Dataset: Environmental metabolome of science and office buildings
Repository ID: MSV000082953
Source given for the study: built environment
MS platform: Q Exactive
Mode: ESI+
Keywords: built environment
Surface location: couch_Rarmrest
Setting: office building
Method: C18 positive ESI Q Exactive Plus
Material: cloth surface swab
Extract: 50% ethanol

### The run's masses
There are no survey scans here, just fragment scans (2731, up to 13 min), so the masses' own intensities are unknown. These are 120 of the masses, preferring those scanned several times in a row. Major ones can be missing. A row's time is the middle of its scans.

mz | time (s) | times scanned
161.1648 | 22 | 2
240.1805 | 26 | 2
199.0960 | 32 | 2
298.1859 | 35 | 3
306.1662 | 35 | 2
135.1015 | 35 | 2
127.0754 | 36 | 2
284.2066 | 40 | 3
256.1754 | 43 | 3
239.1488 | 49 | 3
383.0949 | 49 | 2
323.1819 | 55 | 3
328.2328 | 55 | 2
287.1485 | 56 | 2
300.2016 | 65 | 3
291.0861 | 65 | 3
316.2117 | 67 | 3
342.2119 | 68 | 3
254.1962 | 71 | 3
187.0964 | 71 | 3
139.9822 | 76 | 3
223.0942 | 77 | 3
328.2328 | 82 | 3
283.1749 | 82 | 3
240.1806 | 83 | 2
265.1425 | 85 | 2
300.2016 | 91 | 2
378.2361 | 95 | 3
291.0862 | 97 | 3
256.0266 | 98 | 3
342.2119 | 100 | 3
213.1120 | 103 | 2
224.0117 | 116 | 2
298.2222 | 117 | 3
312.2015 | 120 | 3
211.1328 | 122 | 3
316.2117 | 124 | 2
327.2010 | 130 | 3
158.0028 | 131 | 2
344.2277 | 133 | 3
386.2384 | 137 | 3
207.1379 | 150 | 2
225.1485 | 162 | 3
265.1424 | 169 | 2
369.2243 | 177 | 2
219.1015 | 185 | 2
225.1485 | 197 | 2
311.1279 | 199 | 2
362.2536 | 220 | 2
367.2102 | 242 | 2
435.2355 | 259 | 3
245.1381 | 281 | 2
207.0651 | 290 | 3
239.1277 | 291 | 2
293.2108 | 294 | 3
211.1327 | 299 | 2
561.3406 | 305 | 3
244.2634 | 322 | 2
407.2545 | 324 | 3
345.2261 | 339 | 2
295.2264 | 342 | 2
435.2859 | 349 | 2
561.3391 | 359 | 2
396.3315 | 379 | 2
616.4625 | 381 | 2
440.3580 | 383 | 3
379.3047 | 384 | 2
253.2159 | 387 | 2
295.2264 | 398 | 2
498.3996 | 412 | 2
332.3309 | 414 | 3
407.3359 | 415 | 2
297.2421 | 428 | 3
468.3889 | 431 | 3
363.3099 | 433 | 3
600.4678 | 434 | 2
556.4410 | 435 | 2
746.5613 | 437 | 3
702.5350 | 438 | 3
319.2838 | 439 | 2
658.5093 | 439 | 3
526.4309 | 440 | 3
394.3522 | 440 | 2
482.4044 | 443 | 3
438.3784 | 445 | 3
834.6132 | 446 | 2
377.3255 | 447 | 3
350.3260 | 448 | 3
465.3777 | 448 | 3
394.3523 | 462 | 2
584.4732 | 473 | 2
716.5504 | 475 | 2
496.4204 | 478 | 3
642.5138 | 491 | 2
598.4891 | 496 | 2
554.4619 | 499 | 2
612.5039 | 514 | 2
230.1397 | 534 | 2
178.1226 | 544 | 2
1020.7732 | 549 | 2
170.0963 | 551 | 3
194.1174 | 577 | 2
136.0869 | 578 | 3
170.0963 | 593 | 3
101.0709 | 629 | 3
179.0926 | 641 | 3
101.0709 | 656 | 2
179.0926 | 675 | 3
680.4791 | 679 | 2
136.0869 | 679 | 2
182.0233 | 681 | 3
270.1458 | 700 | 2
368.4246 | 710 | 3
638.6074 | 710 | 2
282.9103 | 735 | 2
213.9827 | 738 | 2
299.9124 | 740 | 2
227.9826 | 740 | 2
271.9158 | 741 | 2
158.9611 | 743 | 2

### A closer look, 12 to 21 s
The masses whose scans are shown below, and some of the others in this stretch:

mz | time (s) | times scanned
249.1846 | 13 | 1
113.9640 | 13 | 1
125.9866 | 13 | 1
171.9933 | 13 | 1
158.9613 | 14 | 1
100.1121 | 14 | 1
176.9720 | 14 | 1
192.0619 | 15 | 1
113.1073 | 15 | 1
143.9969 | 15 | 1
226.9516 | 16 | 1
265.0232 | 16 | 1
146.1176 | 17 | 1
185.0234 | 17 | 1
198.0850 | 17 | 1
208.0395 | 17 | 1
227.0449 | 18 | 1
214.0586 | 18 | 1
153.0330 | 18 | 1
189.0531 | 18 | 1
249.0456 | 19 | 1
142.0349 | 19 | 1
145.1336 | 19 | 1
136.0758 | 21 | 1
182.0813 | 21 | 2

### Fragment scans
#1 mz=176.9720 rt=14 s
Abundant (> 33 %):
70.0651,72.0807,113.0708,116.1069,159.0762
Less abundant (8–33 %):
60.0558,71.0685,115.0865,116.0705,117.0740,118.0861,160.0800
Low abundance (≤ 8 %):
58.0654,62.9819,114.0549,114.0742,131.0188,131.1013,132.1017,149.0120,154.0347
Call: Probably not a sample metabolite as such: iron adduct ion, FeC3H7NO4+. This scan alone may not settle the call.

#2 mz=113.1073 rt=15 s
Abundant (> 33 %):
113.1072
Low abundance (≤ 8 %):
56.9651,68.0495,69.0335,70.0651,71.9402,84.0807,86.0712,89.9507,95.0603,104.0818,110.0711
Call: C6H13N2+; most likely C6H12N2 as [M+H]+. No structure assigned.

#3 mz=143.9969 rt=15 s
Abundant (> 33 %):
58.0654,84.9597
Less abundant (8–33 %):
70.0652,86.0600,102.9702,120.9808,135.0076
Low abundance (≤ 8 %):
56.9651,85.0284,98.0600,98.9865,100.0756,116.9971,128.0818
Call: No confident match or formula.

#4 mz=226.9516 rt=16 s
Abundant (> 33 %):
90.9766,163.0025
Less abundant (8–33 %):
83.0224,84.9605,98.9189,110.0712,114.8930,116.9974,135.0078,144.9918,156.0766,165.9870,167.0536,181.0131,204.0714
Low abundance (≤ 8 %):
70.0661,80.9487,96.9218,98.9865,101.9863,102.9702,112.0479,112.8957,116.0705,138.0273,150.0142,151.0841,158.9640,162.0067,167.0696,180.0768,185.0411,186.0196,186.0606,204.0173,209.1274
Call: Reads as salt cluster ion. This scan alone may not settle the call.

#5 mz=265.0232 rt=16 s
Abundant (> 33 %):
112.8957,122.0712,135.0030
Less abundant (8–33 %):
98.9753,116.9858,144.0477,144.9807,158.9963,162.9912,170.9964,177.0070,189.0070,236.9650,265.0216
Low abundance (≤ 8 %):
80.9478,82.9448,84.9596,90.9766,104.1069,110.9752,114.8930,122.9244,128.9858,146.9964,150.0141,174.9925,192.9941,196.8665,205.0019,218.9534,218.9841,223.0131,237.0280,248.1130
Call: Probably not a sample metabolite as such: calcium adduct ion, CaC7H13O8+. This scan alone may not settle the call.

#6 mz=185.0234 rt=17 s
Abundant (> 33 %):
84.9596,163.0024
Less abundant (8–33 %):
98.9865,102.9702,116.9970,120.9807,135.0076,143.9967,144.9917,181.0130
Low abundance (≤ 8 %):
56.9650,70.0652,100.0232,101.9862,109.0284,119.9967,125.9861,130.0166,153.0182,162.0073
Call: Probably not a sample metabolite as such: calcium adduct ion, CaC5H9N2O3+.

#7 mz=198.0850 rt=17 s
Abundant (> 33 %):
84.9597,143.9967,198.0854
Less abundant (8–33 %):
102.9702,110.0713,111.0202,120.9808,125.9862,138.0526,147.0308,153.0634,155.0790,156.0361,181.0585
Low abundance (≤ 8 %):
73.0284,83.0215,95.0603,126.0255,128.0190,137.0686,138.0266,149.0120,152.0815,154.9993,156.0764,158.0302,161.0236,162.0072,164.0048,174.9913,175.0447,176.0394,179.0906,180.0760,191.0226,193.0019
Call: Best ion formula, uncertain: C6H13N3NaO3+. Some main peaks are unassigned, so the spectrum may be mixed.

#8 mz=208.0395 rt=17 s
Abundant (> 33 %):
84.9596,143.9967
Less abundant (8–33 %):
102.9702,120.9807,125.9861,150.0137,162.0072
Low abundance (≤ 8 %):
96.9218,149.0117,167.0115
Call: Probably not a sample metabolite as such: calcium adduct ion, CaC7H10N3O2+.

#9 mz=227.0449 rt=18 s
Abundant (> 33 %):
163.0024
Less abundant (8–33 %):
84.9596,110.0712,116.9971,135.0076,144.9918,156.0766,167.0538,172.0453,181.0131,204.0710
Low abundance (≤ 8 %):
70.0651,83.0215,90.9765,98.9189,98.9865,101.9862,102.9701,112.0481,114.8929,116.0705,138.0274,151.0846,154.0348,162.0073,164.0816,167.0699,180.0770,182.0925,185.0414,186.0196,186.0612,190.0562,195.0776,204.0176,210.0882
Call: Low-mass fragments fit 110.0712 C5H8N3+. Possible markers: 110.0712 (histidine immonium).

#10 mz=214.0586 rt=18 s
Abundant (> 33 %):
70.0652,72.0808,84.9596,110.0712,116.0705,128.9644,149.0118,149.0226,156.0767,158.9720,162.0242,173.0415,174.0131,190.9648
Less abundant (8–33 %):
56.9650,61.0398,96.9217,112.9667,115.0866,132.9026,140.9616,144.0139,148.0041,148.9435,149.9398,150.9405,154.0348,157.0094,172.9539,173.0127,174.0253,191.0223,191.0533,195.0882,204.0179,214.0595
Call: Best ion formula, uncertain: C6H13KN3O3+. Another ion of the same compound would help confirm this.

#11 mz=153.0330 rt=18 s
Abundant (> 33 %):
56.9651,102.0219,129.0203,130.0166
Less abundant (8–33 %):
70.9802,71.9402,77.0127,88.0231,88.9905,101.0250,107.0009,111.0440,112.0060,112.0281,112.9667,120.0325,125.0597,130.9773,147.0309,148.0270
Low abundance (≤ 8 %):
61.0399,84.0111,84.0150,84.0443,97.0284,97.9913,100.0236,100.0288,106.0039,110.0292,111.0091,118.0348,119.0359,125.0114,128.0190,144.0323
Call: Not annotated.

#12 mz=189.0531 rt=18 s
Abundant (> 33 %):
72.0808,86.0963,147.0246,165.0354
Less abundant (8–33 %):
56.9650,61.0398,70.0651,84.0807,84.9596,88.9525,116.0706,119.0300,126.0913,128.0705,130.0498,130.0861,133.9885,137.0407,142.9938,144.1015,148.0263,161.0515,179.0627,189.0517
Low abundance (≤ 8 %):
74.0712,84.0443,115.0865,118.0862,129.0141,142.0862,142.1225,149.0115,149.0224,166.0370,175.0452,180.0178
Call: Low-mass fragments fit 142.0862 C7H12NO2+, 128.0705 C6H10NO2+, 126.0913 C7H12NO+, 116.0706 C5H10NO2+, 84.0807 C5H10N+, 84.0443 C4H6NO+, 74.0712 C2H8N3+, 72.0808 C4H10N+, 70.0651 C4H8N+. Possible markers: 84.0807 (lysine or pipecolate immonium), 70.0651 (proline immonium).

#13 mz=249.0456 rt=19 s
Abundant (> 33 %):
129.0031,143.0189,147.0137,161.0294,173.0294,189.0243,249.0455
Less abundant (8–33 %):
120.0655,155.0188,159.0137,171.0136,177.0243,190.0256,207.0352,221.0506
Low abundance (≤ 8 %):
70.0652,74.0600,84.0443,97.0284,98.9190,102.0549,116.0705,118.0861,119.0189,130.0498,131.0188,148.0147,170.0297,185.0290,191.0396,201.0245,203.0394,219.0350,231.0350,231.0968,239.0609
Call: Losses from the precursor: CO to 221.0506, C2H2O to 207.0352, C2H4O2 to 189.0243.

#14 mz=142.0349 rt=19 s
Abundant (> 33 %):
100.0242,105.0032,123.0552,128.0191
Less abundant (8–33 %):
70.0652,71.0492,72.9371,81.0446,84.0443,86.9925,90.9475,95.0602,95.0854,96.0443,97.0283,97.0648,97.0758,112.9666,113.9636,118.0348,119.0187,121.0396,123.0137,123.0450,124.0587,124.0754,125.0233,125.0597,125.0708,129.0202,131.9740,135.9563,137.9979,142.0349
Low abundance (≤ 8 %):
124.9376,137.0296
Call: Losses from the precursor: C2H2O to 100.0242.

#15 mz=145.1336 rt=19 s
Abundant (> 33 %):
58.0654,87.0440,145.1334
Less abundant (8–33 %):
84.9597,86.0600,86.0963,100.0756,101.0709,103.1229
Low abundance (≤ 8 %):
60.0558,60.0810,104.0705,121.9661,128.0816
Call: Composition C7H17N2O+; not identified further.
Fragment ions: m/z 145.1334 C7H17N2O+ (precursor); m/z 103.1229 C5H15N2+; m/z 101.0709 C4H9N2O+; m/z 100.0756 C5H10NO+; m/z 86.0963 C5H12N+; m/z 86.0600 C4H8NO+; m/z 58.0654 C3H8N+

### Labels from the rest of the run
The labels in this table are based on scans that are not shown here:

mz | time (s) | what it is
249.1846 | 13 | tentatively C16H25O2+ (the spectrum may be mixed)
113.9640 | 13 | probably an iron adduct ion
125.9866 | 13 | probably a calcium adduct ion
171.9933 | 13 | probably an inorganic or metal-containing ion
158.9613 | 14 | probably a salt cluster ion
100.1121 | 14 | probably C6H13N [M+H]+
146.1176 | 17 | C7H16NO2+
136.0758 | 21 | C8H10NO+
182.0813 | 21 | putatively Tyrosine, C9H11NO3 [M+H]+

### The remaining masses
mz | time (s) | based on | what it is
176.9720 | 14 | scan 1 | probably an iron adduct ion
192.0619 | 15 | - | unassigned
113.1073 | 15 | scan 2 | probably C6H12N2 [M+H]+
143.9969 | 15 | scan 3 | unassigned
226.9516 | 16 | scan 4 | probably a salt cluster ion
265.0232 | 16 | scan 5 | probably a calcium adduct ion
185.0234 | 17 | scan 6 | probably a calcium adduct ion
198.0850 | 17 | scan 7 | tentatively C6H13N3NaO3+ (the spectrum may be mixed)
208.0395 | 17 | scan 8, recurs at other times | probably a calcium adduct ion (perhaps background, or a peak's tail)
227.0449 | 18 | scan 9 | unassigned
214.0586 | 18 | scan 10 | tentatively C6H13KN3O3+
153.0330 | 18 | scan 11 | unassigned
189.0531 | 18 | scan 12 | unassigned
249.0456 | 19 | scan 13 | unassigned
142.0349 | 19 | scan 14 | unassigned
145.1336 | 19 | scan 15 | C7H17N2O+